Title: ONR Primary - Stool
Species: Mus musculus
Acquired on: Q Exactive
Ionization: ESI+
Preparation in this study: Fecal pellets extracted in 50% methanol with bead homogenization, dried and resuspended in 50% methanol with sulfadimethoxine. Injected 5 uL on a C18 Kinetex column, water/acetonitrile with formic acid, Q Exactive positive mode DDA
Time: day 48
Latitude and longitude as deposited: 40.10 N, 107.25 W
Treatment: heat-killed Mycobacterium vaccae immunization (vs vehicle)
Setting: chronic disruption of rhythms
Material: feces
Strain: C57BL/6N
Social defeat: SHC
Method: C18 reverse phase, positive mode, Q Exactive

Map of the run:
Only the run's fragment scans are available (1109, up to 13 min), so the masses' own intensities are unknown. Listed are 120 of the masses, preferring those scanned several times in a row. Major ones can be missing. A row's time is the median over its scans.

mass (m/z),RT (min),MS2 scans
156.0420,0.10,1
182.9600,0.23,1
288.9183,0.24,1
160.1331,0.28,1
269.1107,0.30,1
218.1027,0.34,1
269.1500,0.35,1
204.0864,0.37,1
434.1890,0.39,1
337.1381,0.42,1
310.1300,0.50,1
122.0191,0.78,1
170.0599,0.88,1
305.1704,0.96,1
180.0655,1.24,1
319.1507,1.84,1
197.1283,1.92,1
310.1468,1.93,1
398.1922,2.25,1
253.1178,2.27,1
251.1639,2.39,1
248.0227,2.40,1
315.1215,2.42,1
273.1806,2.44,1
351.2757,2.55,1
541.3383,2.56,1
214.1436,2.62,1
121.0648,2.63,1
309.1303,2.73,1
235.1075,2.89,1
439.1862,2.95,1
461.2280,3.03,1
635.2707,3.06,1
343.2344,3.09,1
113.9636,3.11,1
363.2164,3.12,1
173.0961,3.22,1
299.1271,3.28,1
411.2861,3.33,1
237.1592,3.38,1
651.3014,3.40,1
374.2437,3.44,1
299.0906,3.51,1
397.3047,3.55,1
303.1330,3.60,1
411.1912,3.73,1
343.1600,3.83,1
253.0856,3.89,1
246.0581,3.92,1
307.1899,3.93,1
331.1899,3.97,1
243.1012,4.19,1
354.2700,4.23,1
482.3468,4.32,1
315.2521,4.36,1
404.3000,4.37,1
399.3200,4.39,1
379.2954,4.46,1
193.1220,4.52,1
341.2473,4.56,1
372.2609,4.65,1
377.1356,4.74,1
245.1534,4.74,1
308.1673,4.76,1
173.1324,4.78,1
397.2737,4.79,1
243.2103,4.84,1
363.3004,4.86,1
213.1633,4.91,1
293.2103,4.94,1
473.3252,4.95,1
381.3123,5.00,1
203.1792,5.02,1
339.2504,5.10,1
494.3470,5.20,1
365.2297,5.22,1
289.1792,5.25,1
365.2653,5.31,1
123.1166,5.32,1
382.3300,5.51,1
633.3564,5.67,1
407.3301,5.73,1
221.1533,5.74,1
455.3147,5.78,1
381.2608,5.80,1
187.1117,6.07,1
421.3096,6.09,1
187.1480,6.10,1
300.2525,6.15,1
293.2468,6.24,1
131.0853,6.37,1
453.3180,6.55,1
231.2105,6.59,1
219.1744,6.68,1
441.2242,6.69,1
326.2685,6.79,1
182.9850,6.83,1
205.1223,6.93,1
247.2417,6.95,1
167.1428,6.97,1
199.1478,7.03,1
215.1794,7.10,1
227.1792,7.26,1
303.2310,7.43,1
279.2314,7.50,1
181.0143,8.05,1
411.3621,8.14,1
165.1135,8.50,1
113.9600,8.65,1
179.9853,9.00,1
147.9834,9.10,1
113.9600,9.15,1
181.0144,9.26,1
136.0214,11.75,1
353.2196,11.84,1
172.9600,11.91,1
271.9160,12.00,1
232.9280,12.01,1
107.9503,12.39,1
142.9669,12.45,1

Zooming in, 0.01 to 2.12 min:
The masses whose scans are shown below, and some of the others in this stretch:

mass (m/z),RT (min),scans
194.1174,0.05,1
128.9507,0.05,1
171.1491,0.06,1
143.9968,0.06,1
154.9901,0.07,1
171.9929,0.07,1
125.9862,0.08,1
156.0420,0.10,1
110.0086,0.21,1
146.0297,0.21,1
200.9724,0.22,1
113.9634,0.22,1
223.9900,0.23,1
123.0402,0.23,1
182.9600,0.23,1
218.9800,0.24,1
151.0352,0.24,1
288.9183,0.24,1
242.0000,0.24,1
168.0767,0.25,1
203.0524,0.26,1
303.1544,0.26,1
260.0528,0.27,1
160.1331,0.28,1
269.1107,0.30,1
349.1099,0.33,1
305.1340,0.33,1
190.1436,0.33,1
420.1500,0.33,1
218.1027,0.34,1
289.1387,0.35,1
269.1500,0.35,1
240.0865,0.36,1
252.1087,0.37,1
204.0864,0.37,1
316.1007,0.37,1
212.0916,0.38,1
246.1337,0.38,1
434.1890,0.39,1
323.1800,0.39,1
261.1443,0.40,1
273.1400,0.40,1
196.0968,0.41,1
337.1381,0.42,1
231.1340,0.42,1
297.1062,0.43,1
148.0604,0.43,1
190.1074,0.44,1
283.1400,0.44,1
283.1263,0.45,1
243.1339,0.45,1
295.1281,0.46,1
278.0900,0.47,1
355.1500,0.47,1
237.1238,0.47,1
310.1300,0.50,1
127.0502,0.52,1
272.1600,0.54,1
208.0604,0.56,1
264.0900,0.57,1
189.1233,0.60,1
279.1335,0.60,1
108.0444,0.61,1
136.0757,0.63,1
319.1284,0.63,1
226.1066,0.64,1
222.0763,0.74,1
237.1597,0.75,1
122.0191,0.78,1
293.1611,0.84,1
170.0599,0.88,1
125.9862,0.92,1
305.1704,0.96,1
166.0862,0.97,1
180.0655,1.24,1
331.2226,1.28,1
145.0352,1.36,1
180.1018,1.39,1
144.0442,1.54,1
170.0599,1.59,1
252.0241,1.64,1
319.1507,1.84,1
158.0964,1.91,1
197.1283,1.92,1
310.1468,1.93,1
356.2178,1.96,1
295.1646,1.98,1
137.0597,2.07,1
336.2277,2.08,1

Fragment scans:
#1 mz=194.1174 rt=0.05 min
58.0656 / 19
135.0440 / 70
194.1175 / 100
Tentatively (4-carboxyphenyl)methyl-trimethylazanium, C[N+](C)(C)Cc1ccc(C(=O)O)cc1 (C11H16NO2, [M]+).
Chance of each structure for C11H16NO2 [M]+:
- 58% (4-carboxyphenyl)methyl-trimethylazanium, C[N+](C)(C)Cc1ccc(C(=O)O)cc1
- 6% (3-carboxyphenyl)methyl-trimethylazanium, C[N+](C)(C)Cc1cccc(C(=O)O)c1
- 36% not listed
Peak formulas, by exact mass:
- m/z 58.0656 C3H8N+ (loss of C8H8O2)
- m/z 135.0440 C8H7O2+ (loss of C3H9N)
- m/z 194.1175 precursor

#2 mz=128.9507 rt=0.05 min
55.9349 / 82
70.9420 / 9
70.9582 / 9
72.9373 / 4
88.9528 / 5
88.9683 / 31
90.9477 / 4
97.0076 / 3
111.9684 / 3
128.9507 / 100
Likely inorganic or metal-containing ion.

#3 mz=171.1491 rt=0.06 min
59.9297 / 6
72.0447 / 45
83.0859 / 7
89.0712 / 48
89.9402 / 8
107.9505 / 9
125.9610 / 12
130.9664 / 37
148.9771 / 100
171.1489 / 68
Best ion formula, uncertain: C9H19N2O+.

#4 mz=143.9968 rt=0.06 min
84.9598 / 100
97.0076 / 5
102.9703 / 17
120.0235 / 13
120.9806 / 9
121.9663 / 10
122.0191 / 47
Likely inorganic or metal-containing ion. A better scan would help confirm this.

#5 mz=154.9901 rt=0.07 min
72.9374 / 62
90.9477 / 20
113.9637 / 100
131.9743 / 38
Likely inorganic or metal-containing ion.

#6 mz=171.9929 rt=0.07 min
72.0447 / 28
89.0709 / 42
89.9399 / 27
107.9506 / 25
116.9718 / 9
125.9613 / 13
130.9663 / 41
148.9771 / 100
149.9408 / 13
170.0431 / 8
Likely inorganic or metal-containing ion.

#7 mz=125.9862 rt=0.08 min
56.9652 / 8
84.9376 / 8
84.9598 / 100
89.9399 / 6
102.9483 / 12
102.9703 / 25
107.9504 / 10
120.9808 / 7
Likely inorganic or metal-containing ion.

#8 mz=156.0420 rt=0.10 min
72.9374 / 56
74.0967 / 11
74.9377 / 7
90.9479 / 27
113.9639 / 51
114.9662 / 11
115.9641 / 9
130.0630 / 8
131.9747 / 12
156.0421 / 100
Likely inorganic or metal-containing ion. A better scan would help confirm this.

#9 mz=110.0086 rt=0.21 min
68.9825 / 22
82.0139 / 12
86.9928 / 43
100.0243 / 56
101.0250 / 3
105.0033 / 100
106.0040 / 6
Reads as magnesium adduct ion (MgC3H4NO2+).

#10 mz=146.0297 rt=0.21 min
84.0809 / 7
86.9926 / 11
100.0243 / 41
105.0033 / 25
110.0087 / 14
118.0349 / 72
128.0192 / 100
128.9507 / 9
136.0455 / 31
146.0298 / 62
Reads as magnesium adduct ion (MgC3H8NO4+).

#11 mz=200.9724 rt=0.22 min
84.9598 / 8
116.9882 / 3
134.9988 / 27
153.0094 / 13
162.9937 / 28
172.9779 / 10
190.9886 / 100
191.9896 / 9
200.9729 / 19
Reads as magnesium adduct ion (MgC8H3NO2S+).

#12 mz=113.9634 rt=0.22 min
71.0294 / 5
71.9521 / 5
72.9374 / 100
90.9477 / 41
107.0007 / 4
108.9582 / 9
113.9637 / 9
Reads as iron adduct ion (FeC2H4NO+).

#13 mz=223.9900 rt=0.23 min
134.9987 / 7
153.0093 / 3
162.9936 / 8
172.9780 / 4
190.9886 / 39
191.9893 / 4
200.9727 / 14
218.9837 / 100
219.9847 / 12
Likely metal adduct ion.

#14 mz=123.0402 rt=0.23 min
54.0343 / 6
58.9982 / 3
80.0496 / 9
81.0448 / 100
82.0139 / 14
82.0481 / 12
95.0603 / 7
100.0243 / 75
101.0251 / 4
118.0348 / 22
Reads as magnesium adduct ion (MgC4H7N2O+).

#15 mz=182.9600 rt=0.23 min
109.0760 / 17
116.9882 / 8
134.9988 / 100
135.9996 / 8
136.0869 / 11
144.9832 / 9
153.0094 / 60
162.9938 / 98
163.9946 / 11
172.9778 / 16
Reads as calcium adduct ion (CaC6H2NO2Na+).

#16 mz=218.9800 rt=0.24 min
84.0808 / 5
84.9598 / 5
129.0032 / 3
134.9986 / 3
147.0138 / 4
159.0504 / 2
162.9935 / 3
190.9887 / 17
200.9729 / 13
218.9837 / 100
Likely inorganic or metal-containing ion. A better scan would help confirm this.

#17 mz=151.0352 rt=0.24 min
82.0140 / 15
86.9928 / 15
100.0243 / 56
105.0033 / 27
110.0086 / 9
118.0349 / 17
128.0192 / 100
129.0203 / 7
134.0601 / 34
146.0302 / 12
Reads as magnesium adduct ion (MgC5H7N2O2+).

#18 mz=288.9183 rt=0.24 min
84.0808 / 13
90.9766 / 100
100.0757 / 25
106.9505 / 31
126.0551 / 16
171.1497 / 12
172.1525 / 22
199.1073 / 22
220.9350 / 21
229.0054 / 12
Likely inorganic or metal-containing ion. A better scan would help confirm this.

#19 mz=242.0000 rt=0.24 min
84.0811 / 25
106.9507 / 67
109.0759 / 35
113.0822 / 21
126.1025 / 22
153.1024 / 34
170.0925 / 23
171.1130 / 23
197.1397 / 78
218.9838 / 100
Likely inorganic or metal-containing ion. A better scan would help confirm this.

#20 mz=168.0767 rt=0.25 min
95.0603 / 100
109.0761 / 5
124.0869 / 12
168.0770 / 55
[M+H]+ of C7H9N3O2, probably Spinacine, O=C(O)C1Cc2[nH]cnc2CN1. Class: Carboxylic acids and derivatives.
Chance of each structure for C7H9N3O2 [M+H]+:
- 86% Spinacine, O=C(O)C1Cc2[nH]cnc2CN1
- 14% not listed
Peak formulas, by exact mass:
- m/z 95.0603 C5H7N2+ (loss of C2H3NO2)
- m/z 109.0761 C6H9N2+ (loss of CHNO2)
- m/z 124.0869 C6H10N3+ (loss of CO2)
- m/z 168.0770 precursor

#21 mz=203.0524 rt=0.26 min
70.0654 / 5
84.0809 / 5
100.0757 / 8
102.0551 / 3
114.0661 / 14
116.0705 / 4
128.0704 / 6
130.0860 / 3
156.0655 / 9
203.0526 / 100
Unassigned.

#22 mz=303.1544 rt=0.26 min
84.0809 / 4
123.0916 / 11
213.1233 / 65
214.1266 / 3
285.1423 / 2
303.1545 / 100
Best ion formula, uncertain: C13H23N2O6+. A better scan would help confirm this.
Chance of each structure for C13H22N2O6 [M+H]+:
- 10% Palythinol, COC1=C(NC(C)CO)CC(O)(CO)CC1=NCC(=O)O
- 4% COC1=C(NCCO)CC(O)(CO)CC1=[N+](C)CC(=O)[O-]
- 86% not listed
Peak formulas, by exact mass:
- m/z 84.0809 C5H10N+
- m/z 123.0916 C7H11N2+ (loss of C6H12O6)
- m/z 213.1233 C10H17N2O3+ (loss of C3H6O3)
- m/z 303.1545 precursor

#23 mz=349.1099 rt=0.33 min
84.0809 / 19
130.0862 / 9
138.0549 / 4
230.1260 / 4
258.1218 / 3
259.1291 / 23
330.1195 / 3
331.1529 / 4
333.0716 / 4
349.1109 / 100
By mass alone: 138.0549 C7H8NO2+, 130.0862 C6H12NO2+, 84.0809 C5H10N+. Possible markers: 84.0809 (lysine or pipecolate immonium).

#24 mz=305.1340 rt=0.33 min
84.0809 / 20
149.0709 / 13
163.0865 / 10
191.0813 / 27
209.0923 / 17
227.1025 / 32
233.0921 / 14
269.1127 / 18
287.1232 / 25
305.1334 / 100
Likely Deoxyfructosazine, OCC(O)C(O)Cc1cnc(C(O)C(O)C(O)CO)cn1 or a close isomer (C12H20N2O7, [M+H]+). Class: Diazines.
Chance of each structure for C12H20N2O7 [M+H]+:
- 11% Deoxyfructosazine, OCC(O)C(O)Cc1cnc(C(O)C(O)C(O)CO)cn1
- 11% OCC(O)C(O)Cc1cncc(C(O)C(O)C(O)CO)n1
- 78% not listed
Peak formulas, by exact mass:
- m/z 84.0809 C5H10N+
- m/z 149.0709 C8H9N2O+
- m/z 163.0865 C9H11N2O+
- m/z 191.0813 C10H11N2O2+
- m/z 209.0923 C10H13N2O3+
- m/z 227.1025 C10H15N2O4+ (loss of C2H6O3)
- m/z 233.0921 C12H13N2O3+
- m/z 269.1127 C12H17N2O5+ (loss of 2 H2O)
- m/z 287.1232 C12H19N2O6+ (loss of H2O)
- m/z 305.1334 precursor

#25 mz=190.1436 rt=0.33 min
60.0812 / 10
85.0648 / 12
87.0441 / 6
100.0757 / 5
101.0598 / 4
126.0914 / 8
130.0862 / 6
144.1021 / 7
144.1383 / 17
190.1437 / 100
Ion formula C9H20NO3+; adduct and structure open.
Peak formulas, by exact mass:
- m/z 60.0812 C3H10N+ (loss of C6H10O3)
- m/z 85.0648 C5H9O+ (loss of C4H11NO2)
- m/z 87.0441 C4H7O2+ (loss of C5H13NO)
- m/z 100.0757 C5H10NO+ (loss of C4H10O2)
- m/z 101.0598 C5H9O2+ (loss of C4H11NO)
- m/z 126.0914 C7H12NO+
- m/z 130.0862 C6H12NO2+ (loss of C3H8O)
- m/z 144.1021 C7H14NO2+ (loss of C2H6O)
- m/z 144.1383 C8H18NO+ (loss of CH2O2)
- m/z 190.1437 precursor

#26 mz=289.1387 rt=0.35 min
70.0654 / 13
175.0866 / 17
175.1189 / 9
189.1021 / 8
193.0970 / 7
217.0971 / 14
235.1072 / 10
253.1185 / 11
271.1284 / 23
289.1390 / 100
Ion C12H21N2O6+, likely [M+H]+ of C12H20N2O6; structure open. Class: Diazines.
Chance of each structure for C12H20N2O6 [M+H]+:
- 9% 4-[6-(2,3,4-trihydroxybutyl)pyrazin-2-yl]butane-1,2,3-triol, OCC(O)C(O)Cc1cncc(CC(O)C(O)CO)n1
- 8% 4-[5-(2,3,4-trihydroxybutyl)pyrazin-2-yl]butane-1,2,3-triol, OCC(O)C(O)Cc1cnc(CC(O)C(O)CO)cn1 (in silico)
- 4% 1-[5-(3,4-dihydroxybutyl)pyrazin-2-yl]butane-1,2,3,4-tetrol, OCC(O)CCc1cnc(C(O)C(O)C(O)CO)cn1
- 79% not listed
Peak formulas, by exact mass:
- m/z 70.0654 C4H8N+
- m/z 175.0866 C10H11N2O+
- m/z 189.1021 C11H13N2O+
- m/z 193.0970 C10H13N2O2+
- m/z 217.0971 C12H13N2O2+
- m/z 235.1072 C12H15N2O3+ (loss of 3 H2O)
- m/z 253.1185 C12H17N2O4+ (loss of 2 H2O)
- m/z 271.1284 C12H19N2O5+ (loss of H2O)
- m/z 289.1390 precursor

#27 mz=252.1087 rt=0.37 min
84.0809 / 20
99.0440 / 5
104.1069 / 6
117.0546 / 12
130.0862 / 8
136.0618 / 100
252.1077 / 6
Level 3: C10H13N5O3 | [M+H]+ | Deoxyadenosine or isomer | Nc1ncnc2c1ncn2C1CC(O)C(CO)O1. (Nucleosides, nucleotides, and analogues > Purine nucleosides).
Peak formulas, by exact mass:
- m/z 99.0440 C5H7O2+ (loss of C5H7N5O)
- m/z 117.0546 C5H9O3+ (loss of C5H5N5)
- m/z 136.0618 C5H6N5+ (loss of C5H8O3)
- m/z 252.1077 precursor

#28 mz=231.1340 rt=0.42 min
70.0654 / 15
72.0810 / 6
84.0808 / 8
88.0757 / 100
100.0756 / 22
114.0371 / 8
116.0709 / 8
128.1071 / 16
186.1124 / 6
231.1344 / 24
Ion C10H19N2O4+, likely [M+H]+ of C10H18N2O4; structure open. Class: Carboxylic acids and derivatives.
Peak formulas, by exact mass:
- m/z 70.0654 C4H8N+ (loss of C6H11NO4)
- m/z 72.0810 C4H10N+ (loss of C6H9NO4)
- m/z 84.0808 C5H10N+ (loss of C5H9NO4)
- m/z 88.0757 C4H10NO+ (loss of C6H9NO3)
- m/z 100.0756 C5H10NO+ (loss of C5H9NO3)
- m/z 116.0709 C5H10NO2+ (loss of C5H9NO2)
- m/z 128.1071 C7H14NO+ (loss of C3H5NO3)
- m/z 186.1124 C9H16NO3+ (loss of CH3NO)
- m/z 231.1344 precursor

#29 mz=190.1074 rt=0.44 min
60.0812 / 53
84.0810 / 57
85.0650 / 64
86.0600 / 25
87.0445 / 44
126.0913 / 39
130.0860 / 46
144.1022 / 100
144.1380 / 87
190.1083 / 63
Ion formula C8H16NO4+; adduct and structure open. Class: Carboxylic acids and derivatives.
Peak formulas, by exact mass:
- m/z 60.0812 C3H10N+ (loss of C5H6O4)
- m/z 84.0810 C5H10N+ (loss of C3H6O4)
- m/z 85.0650 C5H9O+ (loss of C3H7NO3)
- m/z 86.0600 C4H8NO+ (loss of C4H8O3)
- m/z 87.0445 C4H7O2+ (loss of C4H9NO2)
- m/z 126.0913 C7H12NO+ (loss of CH2O2 + H2O)
- m/z 130.0860 C6H12NO2+ (loss of C2H4O2)
- m/z 144.1022 C7H14NO2+ (loss of CH2O2)
- m/z 190.1083 precursor

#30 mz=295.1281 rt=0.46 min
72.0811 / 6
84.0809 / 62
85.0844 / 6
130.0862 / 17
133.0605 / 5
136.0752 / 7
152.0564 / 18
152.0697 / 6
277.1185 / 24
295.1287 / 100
Ion formula C14H19N2O5+; adduct and structure open. This ion alone may not settle the call.
Peak formulas, by exact mass:
- m/z 72.0811 C4H10N+
- m/z 84.0809 C5H10N+
- m/z 130.0862 C6H12NO2+ (loss of C8H7NO3)
- m/z 133.0605 C4H9N2O3+ (loss of C10H10O2)
- m/z 136.0752 C8H10NO+ (loss of C6H9NO4)
- m/z 152.0697 C8H10NO2+ (loss of C6H9NO3)
- m/z 277.1185 C14H17N2O4+ (loss of H2O)
- m/z 295.1287 precursor

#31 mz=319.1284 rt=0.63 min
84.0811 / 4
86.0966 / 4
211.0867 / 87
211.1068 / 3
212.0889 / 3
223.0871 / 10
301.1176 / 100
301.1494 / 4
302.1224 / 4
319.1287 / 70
Ion C16H19N2O5+, likely [M+H]+ of C16H18N2O5; structure open.
Chance of each structure for C16H18N2O5 [M+H]+:
- 11% 1-(9H-pyrido[3,4-b]indol-1-yl)pentane-1,2,3,4,5-pentol, OCC(O)C(O)C(O)C(O)c1nccc2c1[nH]c1ccccc12 (in silico)
- 6% OCc1cc2c([nH]c3ccccc32)c(C(O)C(O)C(O)CO)n1
- 4% 1-(1H-perimidin-2-yl)pentane-1,2,3,4,5-pentol, OCC(O)C(O)C(O)C(O)C1=Nc2cccc3cccc(c23)N1
- 79% not listed
Peak formulas, by exact mass:
- m/z 84.0811 C5H10N+
- m/z 211.0867 C13H11N2O+ (loss of C3H8O4)
- m/z 223.0871 C14H11N2O+
- m/z 301.1176 C16H17N2O4+ (loss of H2O)
- m/z 319.1287 precursor

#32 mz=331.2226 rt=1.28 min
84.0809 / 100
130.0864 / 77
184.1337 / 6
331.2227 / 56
Best ion formula, uncertain: C16H31N2O5+.
Chance of each structure for C16H30N2O5 [M+H]+:
- 11% NCCCCC(NC(=O)CCCCCCCCC(=O)O)C(=O)O (in silico)
- 5% NC(CCCCNC(=O)CCCCCCCCC(=O)O)C(=O)O (in silico)
- 4% CCCCC(=O)NCCCCC(NC(=O)OC(C)(C)C)C(=O)O
- 80% not listed
Peak formulas, by exact mass:
- m/z 84.0809 C5H10N+
- m/z 130.0864 C6H12NO2+
- m/z 184.1337 C10H18NO2+ (loss of C6H13NO3)
- m/z 331.2227 precursor

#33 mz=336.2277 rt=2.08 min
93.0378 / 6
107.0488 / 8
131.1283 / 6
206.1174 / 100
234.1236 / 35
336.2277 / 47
Best ion formula, uncertain: C18H30N3O3+.
Peak formulas, by exact mass:
- m/z 107.0488 C7H7O+
- m/z 206.1174 C12H16NO2+ (loss of C6H14N2O)
- m/z 234.1236 C12H16N3O2+ (loss of C6H14O)
- m/z 336.2277 precursor

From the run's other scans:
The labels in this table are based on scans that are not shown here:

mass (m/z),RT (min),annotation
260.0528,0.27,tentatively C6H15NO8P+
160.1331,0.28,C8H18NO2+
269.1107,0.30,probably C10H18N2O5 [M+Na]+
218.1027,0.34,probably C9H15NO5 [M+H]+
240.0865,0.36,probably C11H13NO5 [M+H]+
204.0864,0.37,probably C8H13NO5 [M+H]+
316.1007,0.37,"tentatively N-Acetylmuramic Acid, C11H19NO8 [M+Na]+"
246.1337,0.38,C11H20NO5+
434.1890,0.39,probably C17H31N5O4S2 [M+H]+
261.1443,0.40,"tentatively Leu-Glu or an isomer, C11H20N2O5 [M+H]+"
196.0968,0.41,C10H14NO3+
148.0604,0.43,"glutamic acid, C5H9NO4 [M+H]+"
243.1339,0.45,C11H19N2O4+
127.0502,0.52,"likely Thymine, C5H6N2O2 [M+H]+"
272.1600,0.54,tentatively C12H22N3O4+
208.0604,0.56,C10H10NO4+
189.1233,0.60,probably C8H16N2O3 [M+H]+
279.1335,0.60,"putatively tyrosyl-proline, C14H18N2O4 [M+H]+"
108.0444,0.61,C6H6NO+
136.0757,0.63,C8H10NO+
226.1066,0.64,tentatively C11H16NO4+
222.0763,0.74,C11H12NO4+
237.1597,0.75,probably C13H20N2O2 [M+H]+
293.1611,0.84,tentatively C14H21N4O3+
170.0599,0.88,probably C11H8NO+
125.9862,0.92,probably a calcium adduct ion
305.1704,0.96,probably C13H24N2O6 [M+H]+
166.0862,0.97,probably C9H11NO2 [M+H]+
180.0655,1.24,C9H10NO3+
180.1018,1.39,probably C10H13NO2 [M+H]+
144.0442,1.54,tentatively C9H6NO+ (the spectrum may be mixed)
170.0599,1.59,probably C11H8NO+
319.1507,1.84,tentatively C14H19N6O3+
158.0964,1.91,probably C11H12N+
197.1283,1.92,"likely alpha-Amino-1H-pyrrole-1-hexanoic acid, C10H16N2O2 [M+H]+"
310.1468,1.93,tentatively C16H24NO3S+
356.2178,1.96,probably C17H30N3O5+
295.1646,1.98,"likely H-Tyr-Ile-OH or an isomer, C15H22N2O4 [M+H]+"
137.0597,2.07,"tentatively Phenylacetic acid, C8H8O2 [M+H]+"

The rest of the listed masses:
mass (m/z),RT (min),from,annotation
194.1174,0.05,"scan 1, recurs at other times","tentatively (4-carboxyphenyl)methyl-trimethylazanium, C11H16NO2 [M]+, usually a lab contaminant (perhaps background, or a peak's tail)"
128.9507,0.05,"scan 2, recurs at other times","probably an inorganic or metal-containing ion (perhaps background, or a peak's tail)"
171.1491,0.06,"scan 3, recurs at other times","tentatively C9H19N2O+ (perhaps background, or a peak's tail)"
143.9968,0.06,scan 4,probably an inorganic or metal-containing ion
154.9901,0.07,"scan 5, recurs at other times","probably an inorganic or metal-containing ion (perhaps background, or a peak's tail)"
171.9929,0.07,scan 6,probably an inorganic or metal-containing ion
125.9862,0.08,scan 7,probably an inorganic or metal-containing ion
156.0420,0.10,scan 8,probably an inorganic or metal-containing ion
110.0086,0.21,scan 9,probably a magnesium adduct ion
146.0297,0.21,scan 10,probably a magnesium adduct ion
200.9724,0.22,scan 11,probably a magnesium adduct ion
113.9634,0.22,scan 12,probably an iron adduct ion
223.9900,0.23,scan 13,probably a metal adduct ion
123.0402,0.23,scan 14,probably a magnesium adduct ion
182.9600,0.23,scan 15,probably a calcium adduct ion
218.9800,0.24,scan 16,probably an inorganic or metal-containing ion
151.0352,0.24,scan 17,probably a magnesium adduct ion
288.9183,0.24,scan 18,probably an inorganic or metal-containing ion
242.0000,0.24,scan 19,probably an inorganic or metal-containing ion
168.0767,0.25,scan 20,"likely Spinacine, C7H9N3O2 [M+H]+"
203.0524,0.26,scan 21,unknown
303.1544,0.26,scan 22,tentatively C13H23N2O6+
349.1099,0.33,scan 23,unknown
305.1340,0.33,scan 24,"likely Deoxyfructosazine or an isomer, C12H20N2O7 [M+H]+"
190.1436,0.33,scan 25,C9H20NO3+
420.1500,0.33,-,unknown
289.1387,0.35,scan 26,probably C12H20N2O6 [M+H]+
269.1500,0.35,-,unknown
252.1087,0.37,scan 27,"tentatively Deoxyadenosine or an isomer, C10H13N5O3 [M+H]+"
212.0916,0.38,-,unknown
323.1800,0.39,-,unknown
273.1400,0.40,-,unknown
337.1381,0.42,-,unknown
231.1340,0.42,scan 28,probably C10H18N2O4 [M+H]+
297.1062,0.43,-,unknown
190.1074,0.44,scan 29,C8H16NO4+
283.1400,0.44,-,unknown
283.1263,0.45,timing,probably [M+Na]+ of the molecule that gives 261.1443 (tentatively Leu-Glu or an isomer)
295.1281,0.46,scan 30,probably C14H19N2O5+
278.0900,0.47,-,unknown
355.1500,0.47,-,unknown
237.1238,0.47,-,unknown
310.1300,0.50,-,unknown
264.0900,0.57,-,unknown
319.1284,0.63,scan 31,probably C16H18N2O5 [M+H]+
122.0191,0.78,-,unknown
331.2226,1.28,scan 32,tentatively C16H31N2O5+
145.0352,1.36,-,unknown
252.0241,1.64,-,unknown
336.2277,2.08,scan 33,tentatively C18H30N3O3+

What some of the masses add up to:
- At 0.40 min, 2 masses probably come from one molecule, tentatively Leu-Glu or an isomer (C11H20N2O5): 261.1443 [M+H]+ and 283.1263 [M+Na]+.